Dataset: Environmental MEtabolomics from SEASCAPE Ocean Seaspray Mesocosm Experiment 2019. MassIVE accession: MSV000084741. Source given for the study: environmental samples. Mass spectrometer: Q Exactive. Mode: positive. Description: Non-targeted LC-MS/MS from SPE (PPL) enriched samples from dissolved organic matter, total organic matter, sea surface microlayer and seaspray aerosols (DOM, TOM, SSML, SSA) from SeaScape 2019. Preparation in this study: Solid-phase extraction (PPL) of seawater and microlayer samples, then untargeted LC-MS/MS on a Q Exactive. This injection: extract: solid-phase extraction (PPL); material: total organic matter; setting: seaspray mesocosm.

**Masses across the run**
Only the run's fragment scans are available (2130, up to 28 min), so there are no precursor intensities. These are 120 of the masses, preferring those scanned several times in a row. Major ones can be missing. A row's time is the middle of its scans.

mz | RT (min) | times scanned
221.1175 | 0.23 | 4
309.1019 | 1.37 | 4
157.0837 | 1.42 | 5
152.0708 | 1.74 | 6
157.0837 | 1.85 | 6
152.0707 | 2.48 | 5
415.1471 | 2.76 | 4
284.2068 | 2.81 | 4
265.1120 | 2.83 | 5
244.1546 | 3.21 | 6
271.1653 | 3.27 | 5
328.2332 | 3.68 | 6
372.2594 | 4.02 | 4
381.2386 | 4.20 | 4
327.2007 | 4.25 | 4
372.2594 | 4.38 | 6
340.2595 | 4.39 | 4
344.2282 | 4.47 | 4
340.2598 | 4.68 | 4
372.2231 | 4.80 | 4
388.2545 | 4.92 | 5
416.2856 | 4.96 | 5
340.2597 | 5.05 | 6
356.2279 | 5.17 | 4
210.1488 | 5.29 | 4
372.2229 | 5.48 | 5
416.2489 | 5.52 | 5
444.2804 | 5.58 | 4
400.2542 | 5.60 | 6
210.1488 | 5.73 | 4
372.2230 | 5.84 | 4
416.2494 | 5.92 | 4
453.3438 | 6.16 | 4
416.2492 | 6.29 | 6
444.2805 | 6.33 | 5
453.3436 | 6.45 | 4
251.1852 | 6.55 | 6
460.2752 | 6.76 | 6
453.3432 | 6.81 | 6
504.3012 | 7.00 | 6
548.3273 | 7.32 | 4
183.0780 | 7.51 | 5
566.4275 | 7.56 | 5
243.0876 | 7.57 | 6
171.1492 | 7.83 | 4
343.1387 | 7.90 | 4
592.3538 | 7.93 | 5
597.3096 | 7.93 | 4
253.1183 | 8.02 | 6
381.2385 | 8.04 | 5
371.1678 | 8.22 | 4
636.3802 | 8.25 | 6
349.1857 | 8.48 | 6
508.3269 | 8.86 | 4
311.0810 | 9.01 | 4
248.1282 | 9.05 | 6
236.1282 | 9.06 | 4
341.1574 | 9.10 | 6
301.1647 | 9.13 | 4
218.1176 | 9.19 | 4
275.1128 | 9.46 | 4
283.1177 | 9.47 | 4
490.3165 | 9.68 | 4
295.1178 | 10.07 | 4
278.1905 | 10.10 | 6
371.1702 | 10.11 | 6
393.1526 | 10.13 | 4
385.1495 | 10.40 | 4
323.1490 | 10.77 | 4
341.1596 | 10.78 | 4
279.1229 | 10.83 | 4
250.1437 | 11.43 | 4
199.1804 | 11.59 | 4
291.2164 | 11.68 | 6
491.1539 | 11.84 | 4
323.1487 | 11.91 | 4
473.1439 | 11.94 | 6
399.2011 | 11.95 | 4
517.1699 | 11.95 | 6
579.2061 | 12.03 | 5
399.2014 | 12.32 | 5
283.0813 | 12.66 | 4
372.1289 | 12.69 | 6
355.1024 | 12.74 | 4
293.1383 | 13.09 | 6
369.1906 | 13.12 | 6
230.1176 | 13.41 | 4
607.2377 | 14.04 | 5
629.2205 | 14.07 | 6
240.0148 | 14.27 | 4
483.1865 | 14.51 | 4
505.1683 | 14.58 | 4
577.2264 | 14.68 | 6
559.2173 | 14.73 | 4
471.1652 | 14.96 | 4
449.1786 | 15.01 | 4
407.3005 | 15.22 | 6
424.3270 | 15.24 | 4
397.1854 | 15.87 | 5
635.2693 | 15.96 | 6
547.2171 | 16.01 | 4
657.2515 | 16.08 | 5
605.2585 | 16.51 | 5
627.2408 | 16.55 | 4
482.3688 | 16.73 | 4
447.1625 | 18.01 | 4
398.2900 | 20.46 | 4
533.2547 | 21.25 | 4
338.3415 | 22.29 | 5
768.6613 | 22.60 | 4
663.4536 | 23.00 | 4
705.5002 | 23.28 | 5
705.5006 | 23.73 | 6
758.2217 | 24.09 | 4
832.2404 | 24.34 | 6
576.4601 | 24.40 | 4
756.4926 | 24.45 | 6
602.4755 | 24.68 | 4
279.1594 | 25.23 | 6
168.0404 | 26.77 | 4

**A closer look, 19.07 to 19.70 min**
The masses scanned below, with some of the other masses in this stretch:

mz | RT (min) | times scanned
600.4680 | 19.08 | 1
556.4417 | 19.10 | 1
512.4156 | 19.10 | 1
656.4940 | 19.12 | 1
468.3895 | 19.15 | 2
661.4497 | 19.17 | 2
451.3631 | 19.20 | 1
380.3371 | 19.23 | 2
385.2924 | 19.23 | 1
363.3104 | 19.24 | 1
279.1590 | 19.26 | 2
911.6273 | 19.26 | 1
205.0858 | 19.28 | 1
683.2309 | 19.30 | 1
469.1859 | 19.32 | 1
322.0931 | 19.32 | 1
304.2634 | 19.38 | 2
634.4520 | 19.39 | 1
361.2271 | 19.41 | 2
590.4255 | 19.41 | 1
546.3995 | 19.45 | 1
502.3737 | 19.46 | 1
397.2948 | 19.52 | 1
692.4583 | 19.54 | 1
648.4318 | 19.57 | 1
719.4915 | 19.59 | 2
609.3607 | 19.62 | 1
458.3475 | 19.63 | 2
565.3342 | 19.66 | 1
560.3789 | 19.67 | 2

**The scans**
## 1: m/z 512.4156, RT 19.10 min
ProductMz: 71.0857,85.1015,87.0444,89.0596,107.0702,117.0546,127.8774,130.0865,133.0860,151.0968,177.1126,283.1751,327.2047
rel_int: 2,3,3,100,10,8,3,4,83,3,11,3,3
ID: [M+NH4]+ of C26H54O8; a weak lead is Dodecylheptaglycol, CCCCCCCCCCCCOCCOCCOCCOCCOCCOCCOCCO or something close to it. Likely class: Organooxygen compounds.
Peaks: 177.1126 = C8H17O4+; 133.0860 = C6H13O3+; 117.0546 = C5H9O3+; 107.0702 = C4H11O3+; 89.0596 = C4H9O2+

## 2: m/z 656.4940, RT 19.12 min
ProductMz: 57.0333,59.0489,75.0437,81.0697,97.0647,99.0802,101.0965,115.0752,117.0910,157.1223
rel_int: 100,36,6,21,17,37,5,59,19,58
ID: Likely formula C33H66O11 ([M+NH4]+, ion C33H70NO11+). Likely class: Organooxygen compounds.
Peaks: 157.1223 = C9H17O2+; 117.0910 = C6H13O2+; 115.0752 = C6H11O2+; 101.0965 = C6H13O+; 99.0802 = C6H11O+; 97.0647 = C6H9O+; 81.0697 = C6H9+; 75.0437 = C3H7O2+; 59.0489 = C3H7O+; 57.0333 = C3H5O+
Candidates for C33H66O11 [M+NH4]+, with the chance of each: C=CCOCC(C)OCC(C)OCC(C)OCC(C)OCC(C)OCC(C)OCC(C)OCC(C)OCC(C)OCC(C)O (in silico) (0.10); C=CCOC(C)COC(C)COC(C)COC(C)COC(C)COC(C)COC(C)COC(C)COC(C)COC(C)CO (in silico) (0.08); CCC(C)(C)C(=O)OCC(C)OCC(C)OCC(C)OCC(C)OCC(C)OCC(C)OCC(C)OCC(C)OCC(C)O (0.03); C=CCOCCCOCCCOCCCOCCCOCCCOCCCOCCCOCCCOCCCOCC(C)O (0.03); not listed (0.76)

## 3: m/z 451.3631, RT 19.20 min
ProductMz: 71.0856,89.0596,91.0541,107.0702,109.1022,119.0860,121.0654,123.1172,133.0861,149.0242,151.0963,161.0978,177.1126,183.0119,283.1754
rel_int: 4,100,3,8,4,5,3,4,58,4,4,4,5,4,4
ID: [M+H]+ of C24H50O7; a weak lead is Hexaethylene glycol monododecyl ether, CCCCCCCCCCCCOCCOCCOCCOCCOCCOCCO or something close to it.
Peaks: 119.0860 = C9H11+; 107.0702 = C4H11O3+

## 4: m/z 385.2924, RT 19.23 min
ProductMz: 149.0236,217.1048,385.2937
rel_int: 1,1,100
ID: [M+Na]+ of C20H42O5; probably 3,6,9,12-Tetraoxatetracosan-1-ol, CCCCCCCCCCCCOCCOCCOCCOCCO or a near isomer. This ion alone may not settle the call.
Peaks: 385.2937 = C20H42NaO5+ (precursor); 217.1048 = C8H18NaO5+

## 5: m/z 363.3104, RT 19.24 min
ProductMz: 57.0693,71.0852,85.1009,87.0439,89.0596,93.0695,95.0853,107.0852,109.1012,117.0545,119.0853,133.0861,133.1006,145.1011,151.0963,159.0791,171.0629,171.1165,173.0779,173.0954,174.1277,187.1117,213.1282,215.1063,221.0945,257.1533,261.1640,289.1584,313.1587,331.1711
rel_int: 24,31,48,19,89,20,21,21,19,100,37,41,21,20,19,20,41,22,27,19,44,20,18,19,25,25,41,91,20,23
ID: Elutes with scan 4, and together they fit one molecule, C20H42O5, as [M+Na]+ there and [M+H]+ here. The ion is then C20H43O5+.
Peaks: 151.0963 = C6H15O4+; 145.1011 = C11H13+; 133.1006 = C10H13+; 119.0853 = C9H11+; 117.0545 = C5H9O3+; 109.1012 = C8H13+; 107.0852 = C8H11+; 95.0853 = C7H11+; 93.0695 = C7H9+; 87.0439 = C4H7O2+; 85.1009 = C6H13+; 71.0852 = C5H11+; 57.0693 = C4H9+
Candidates for C20H42O5 [M+H]+, with the chance of each: 3,6,9,12-Tetraoxatetracosan-1-ol, CCCCCCCCCCCCOCCOCCOCCOCCO (0.15); 2-[2-[2-[2-(2-methylundecoxy)ethoxy]ethoxy]ethoxy]ethanol, CCCCCCCCCC(C)COCCOCCOCCOCCO (0.04); 2-[2-[2-[2-(3-methylundecoxy)ethoxy]ethoxy]ethoxy]ethanol, CCCCCCCCC(C)CCOCCOCCOCCOCCO (0.04); 2-[2-[2-[2-(8-ethyldecoxy)ethoxy]ethoxy]ethoxy]ethanol, CCC(CC)CCCCCCCOCCOCCOCCOCCO (0.03); not listed (0.74)

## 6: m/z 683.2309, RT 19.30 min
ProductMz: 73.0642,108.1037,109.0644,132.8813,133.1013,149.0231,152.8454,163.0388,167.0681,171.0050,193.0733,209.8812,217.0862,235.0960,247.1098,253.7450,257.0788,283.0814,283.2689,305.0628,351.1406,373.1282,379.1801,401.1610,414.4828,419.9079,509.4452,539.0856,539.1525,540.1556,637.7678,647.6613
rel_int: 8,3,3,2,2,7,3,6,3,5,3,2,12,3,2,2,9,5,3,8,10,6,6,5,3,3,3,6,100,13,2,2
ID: Likely formula C33H40O14 ([M+Na]+, ion C33H40NaO14+).
Peaks: 539.1525 = C26H28NaO11+; 373.1282 = C20H21O7+; 351.1406 = C16H24NaO7+; 305.0628 = C13H14NaO7+; 283.0814 = C13H15O7+; 257.0788 = C13H14NaO4+; 217.0862 = C13H13O3+; 163.0388 = C9H7O3+; 149.0231 = C8H5O3+; 73.0642 = C4H9O+

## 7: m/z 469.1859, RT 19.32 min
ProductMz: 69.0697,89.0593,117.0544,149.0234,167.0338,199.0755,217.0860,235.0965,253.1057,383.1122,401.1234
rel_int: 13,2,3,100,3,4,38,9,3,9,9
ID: Best ion formula, uncertain: C26H29O8+.
Peaks: 401.1234 = C21H21O8+; 383.1122 = C21H19O7+; 235.0965 = C13H15O4+; 217.0860 = C13H13O3+; 149.0234 = C8H5O3+; 69.0697 = C5H9+

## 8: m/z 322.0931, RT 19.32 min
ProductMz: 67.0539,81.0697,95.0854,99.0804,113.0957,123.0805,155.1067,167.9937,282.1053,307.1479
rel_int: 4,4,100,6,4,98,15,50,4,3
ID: C16H20NO2S2+ fits the precursor's mass; [M+H]+ of C16H19NO2S2. Structure not assigned.
Peaks: 167.9937 = C7H6NS2+; 155.1067 = C9H15O2+; 123.0805 = C8H11O+; 113.0957 = C7H13O+; 99.0804 = C6H11O+; 95.0854 = C7H11+; 81.0697 = C6H9+; 67.0539 = C5H7+

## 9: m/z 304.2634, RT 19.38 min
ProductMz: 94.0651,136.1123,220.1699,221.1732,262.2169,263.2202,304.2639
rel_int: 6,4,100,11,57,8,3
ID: Likely formula C20H33NO ([M+H]+, ion C20H34NO+). Likely class: Benzene and substituted derivatives.
Peaks: 304.2639 = C20H34NO+ (precursor); 262.2169 = C17H28NO+; 220.1699 = C14H22NO+; 136.1123 = C9H14N+; 94.0651 = C6H8N+
Candidates for C20H33NO [M+H]+, with the chance of each: CCCCCCCC(=O)Nc1c(C(C)C)cccc1C(C)C (in silico) (0.16); not listed (0.84)

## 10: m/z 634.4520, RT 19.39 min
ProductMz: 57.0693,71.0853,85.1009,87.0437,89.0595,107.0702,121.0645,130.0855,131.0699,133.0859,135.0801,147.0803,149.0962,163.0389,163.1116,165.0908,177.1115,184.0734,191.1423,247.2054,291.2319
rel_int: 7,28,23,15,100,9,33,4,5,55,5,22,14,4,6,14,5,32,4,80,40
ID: Level 3: C33H60O10 | [M+NH4]+ | Nonoxynol-9 or isomer | CCCCCCCCCc1ccc(OCCOCCOCCOCCOCCOCCOCCOCCOCCO)cc1.
Peaks: 291.2319 = C19H31O2+; 247.2054 = C17H27O+; 177.1115 = C8H17O4+; 165.0908 = C10H13O2+; 163.1116 = C11H15O+; 149.0962 = C10H13O+; 147.0803 = C10H11O+; 135.0801 = C9H11O+; 133.0859 = C6H13O3+; 131.0699 = C6H11O3+; 121.0645 = C8H9O+; 107.0702 = C4H11O3+; 89.0595 = C4H9O2+; 87.0437 = C4H7O2+; 85.1009 = C6H13+; 71.0853 = C5H11+; 57.0693 = C4H9+

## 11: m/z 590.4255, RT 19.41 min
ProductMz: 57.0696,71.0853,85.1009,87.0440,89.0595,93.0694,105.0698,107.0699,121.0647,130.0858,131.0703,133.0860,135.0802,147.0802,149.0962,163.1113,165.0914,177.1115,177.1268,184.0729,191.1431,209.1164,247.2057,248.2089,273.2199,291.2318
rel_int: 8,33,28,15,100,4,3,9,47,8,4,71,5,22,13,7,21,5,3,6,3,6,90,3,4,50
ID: Composition C31H60NO9+; not identified further.
Peaks: 291.2318 = C19H31O2+; 247.2057 = C17H27O+; 209.1164 = C12H17O3+; 165.0914 = C10H13O2+; 163.1113 = C11H15O+; 149.0962 = C10H13O+; 147.0802 = C10H11O+; 135.0802 = C9H11O+; 121.0647 = C8H9O+; 107.0699 = C4H11O3+; 87.0440 = C4H7O2+; 85.1009 = C6H13+; 71.0853 = C5H11+; 57.0696 = C4H9+

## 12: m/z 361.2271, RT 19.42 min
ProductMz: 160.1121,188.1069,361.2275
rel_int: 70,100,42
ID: Likely formula C24H28N2O ([M+H]+, ion C24H29N2O+).
Peaks: 361.2275 = C24H29N2O+ (precursor); 188.1069 = C12H14NO+; 160.1121 = C11H14N+
Candidates for C24H28N2O [M+H]+, with the chance of each: CN1C(=CC2C(=O)C(C)(C)c3ccccc3N2C)C(C)(C)c2ccccc21 (0.26); CN1C2=CC3(OC2C(C)(C)c2ccccc21)N(C)c1ccccc1C3(C)C (0.11); CN(C)c1ccc(C=C2CCCC(=Cc3ccc(N(C)C)cc3)C2=O)cc1 (0.05); not listed (0.58)

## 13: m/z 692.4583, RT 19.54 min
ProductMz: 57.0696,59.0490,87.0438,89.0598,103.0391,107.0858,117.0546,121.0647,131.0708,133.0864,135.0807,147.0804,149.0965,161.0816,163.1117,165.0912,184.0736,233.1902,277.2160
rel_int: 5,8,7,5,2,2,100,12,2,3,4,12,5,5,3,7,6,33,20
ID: Likely formula C35H62O12 ([M+NH4]+, ion C35H66NO12+).
Peaks: 277.2160 = C18H29O2+; 233.1902 = C16H25O+; 165.0912 = C10H13O2+; 161.0816 = C7H13O4+; 149.0965 = C10H13O+; 147.0804 = C10H11O+; 121.0647 = C8H9O+; 117.0546 = C5H9O3+; 89.0598 = C4H9O2+; 87.0438 = C4H7O2+; 59.0490 = C3H7O+; 57.0696 = C4H9+
Candidates for C35H62O12 [M+NH4]+, with the chance of each: COC(=O)COCCOCCOCCOCCOCCOCCOCCOCCOCCOc1ccc(C(C)(C)CC(C)(C)C)cc1 (in silico) (0.20); CCCCCCCCc1ccc(OCCOCCOCCOCCOCCOCCOCCOCCOCCOCC(=O)OC)cc1 (0.06); not listed (0.74)

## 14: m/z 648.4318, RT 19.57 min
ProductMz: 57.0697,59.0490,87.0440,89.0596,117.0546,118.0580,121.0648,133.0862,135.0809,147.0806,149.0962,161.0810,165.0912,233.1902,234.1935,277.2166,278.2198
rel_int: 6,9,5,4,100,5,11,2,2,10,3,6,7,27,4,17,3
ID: Likely formula C33H58O11 ([M+NH4]+, ion C33H62NO11+). Likely class: Benzene and substituted derivatives.
Peaks: 277.2166 = C18H29O2+; 233.1902 = C16H25O+; 165.0912 = C10H13O2+; 161.0810 = C7H13O4+; 147.0806 = C10H11O+; 121.0648 = C8H9O+; 117.0546 = C5H9O3+; 89.0596 = C4H9O2+; 87.0440 = C4H7O2+; 59.0490 = C3H7O+; 57.0697 = C4H9+
Candidates for C33H58O11 [M+NH4]+, with the chance of each: COC(=O)COCCOCCOCCOCCOCCOCCOCCOCCOc1ccc(C(C)(C)CC(C)(C)C)cc1 (in silico) (0.19); CCCCCCCCc1ccc(OCCOCCOCCOCCOCCOCCOCCOCCOCC(=O)OC)cc1 (0.04); not listed (0.77)

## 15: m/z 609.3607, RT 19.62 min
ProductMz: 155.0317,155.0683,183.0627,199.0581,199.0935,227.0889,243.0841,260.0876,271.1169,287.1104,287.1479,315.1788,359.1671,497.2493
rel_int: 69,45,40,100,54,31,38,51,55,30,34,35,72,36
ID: Likely formula C31H54O10 ([M+Na]+, ion C31H54NaO10+).
Peaks: 359.1671 = C15H28NaO8+; 287.1479 = C14H23O6+; 287.1104 = C11H20NaO7+; 271.1169 = C13H19O6+; 243.0841 = C9H16NaO6+; 227.0889 = C9H16NaO5+; 199.0935 = C8H16NaO4+; 199.0581 = C7H12NaO5+; 183.0627 = C7H12NaO4+; 155.0683 = C6H12NaO3+; 155.0317 = C5H8NaO4+
Candidates for C31H54O10 [M+Na]+, with the chance of each: CCCCCCCCc1ccc(OCCOCCOCCOCCOCCOCCOCCOCC(=O)OC)cc1 (0.16); COC(=O)COCCOCCOCCOCCOCCOCCOCCOc1ccc(C(C)(C)CC(C)(C)C)cc1 (in silico) (0.07); not listed (0.77)

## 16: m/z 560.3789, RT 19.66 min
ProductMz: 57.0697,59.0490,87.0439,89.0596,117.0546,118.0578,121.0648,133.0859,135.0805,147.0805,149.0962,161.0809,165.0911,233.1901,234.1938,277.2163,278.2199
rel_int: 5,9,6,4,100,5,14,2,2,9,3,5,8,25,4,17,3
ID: Likely formula C29H50O9 ([M+NH4]+, ion C29H54NO9+).
Peaks: 277.2163 = C18H29O2+; 233.1901 = C16H25O+; 165.0911 = C10H13O2+; 161.0809 = C7H13O4+; 147.0805 = C10H11O+; 121.0648 = C8H9O+; 117.0546 = C5H9O3+; 87.0439 = C4H7O2+; 59.0490 = C3H7O+; 57.0697 = C4H9+
Candidates for C29H50O9 [M+NH4]+, with the chance of each: COC(=O)COCCOCCOCCOCCOCCOCCOc1ccc(C(C)(C)CC(C)(C)C)cc1 (in silico) (0.22); CCCCCCCCc1ccc(OCCOCCOCCOCCOCCOCCOCC(=O)OC)cc1 (0.04); not listed (0.74)

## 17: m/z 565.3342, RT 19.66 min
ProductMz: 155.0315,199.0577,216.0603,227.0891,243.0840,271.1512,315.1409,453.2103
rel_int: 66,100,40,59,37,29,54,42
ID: Comes out with scan 16, and together they fit one molecule, C29H50O9, as [M+NH4]+ there and [M+Na]+ here. So this ion is probably C29H50NaO9+.
Peaks: 453.2103 = C21H34NaO9+; 315.1409 = C13H24NaO7+; 271.1512 = C12H24NaO5+; 243.0840 = C9H16NaO6+; 227.0891 = C9H16NaO5+; 199.0577 = C7H12NaO5+; 155.0315 = C5H8NaO4+

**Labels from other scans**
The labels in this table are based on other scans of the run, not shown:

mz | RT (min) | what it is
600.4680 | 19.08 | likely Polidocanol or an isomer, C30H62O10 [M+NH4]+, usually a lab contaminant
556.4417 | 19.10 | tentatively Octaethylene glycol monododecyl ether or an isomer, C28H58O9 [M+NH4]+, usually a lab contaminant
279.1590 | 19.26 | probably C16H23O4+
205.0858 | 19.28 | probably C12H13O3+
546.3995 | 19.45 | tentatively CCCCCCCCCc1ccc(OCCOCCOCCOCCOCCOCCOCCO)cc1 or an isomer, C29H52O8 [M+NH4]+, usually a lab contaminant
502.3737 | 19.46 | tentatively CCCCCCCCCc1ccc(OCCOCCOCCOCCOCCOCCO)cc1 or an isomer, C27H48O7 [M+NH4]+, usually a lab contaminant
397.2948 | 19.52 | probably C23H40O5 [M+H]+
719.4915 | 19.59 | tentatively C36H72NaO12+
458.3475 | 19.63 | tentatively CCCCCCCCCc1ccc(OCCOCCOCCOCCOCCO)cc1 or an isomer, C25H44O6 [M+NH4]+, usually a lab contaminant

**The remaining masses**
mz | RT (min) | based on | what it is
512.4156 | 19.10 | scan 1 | tentatively Dodecylheptaglycol or an isomer, C26H54O8 [M+NH4]+, usually a lab contaminant
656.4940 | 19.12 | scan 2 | probably C33H66O11 [M+NH4]+
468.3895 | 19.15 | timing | probably [M+NH4]+ of the molecule that gives 451.3631 (tentatively Hexaethylene glycol monododecyl ether or an isomer), usually a lab contaminant
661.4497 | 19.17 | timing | probably [M+Na]+ of the molecule that gives 656.4940 (C33H66O11)
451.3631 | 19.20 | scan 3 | tentatively Hexaethylene glycol monododecyl ether or an isomer, C24H50O7 [M+H]+, usually a lab contaminant
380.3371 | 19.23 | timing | probably [M+NH4]+ of the molecule that gives 385.2924 (likely 3,6,9,12-Tetraoxatetracosan-1-ol or an isomer), usually a lab contaminant
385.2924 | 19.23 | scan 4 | likely 3,6,9,12-Tetraoxatetracosan-1-ol or an isomer, C20H42O5 [M+Na]+, usually a lab contaminant
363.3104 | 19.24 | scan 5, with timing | probably [M+H]+ of the molecule that gives 385.2924 (likely 3,6,9,12-Tetraoxatetracosan-1-ol or an isomer), usually a lab contaminant
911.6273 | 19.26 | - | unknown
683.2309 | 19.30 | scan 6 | probably C33H40O14 [M+Na]+
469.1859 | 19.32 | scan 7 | tentatively C26H29O8+
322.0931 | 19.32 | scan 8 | probably C16H19NO2S2 [M+H]+
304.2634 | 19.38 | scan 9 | probably C20H33NO [M+H]+
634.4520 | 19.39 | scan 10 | tentatively Nonoxynol-9 or an isomer, C33H60O10 [M+NH4]+, usually a lab contaminant
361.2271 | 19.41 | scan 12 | probably C24H28N2O [M+H]+
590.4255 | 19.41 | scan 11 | C31H60NO9+, in a PEG-type series, so probably a contaminant
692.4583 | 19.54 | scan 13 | probably C35H62O12 [M+NH4]+
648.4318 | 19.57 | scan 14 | probably C33H58O11 [M+NH4]+
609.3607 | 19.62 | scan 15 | probably C31H54O10 [M+Na]+
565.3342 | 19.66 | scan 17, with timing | probably [M+Na]+ of the molecule that gives 560.3789 (C29H50O9), in a PEG-type series, so probably a contaminant
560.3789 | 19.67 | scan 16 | probably C29H50O9 [M+NH4]+, in a PEG-type series, so probably a contaminant

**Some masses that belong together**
- At 19.12 min, 2 masses probably come from one molecule, C33H66O11: 656.4940 [M+NH4]+ and 661.4497 [M+Na]+.
- At 19.20 min, 2 masses probably come from one molecule, tentatively Hexaethylene glycol monododecyl ether or an isomer (C24H50O7), usually a lab contaminant: 451.3631 [M+H]+ and 468.3895 [M+NH4]+.
- At 19.23 min, 3 masses probably come from one molecule, likely 3,6,9,12-Tetraoxatetracosan-1-ol or an isomer (C20H42O5), usually a lab contaminant: 385.2924 [M+Na]+, 363.3104 [M+H]+ and 380.3371 [M+NH4]+.
- At 19.67 min, 2 masses probably come from one molecule, C29H50O9, in a PEG-type series, so probably a contaminant: 560.3789 [M+NH4]+ and 565.3342 [M+Na]+.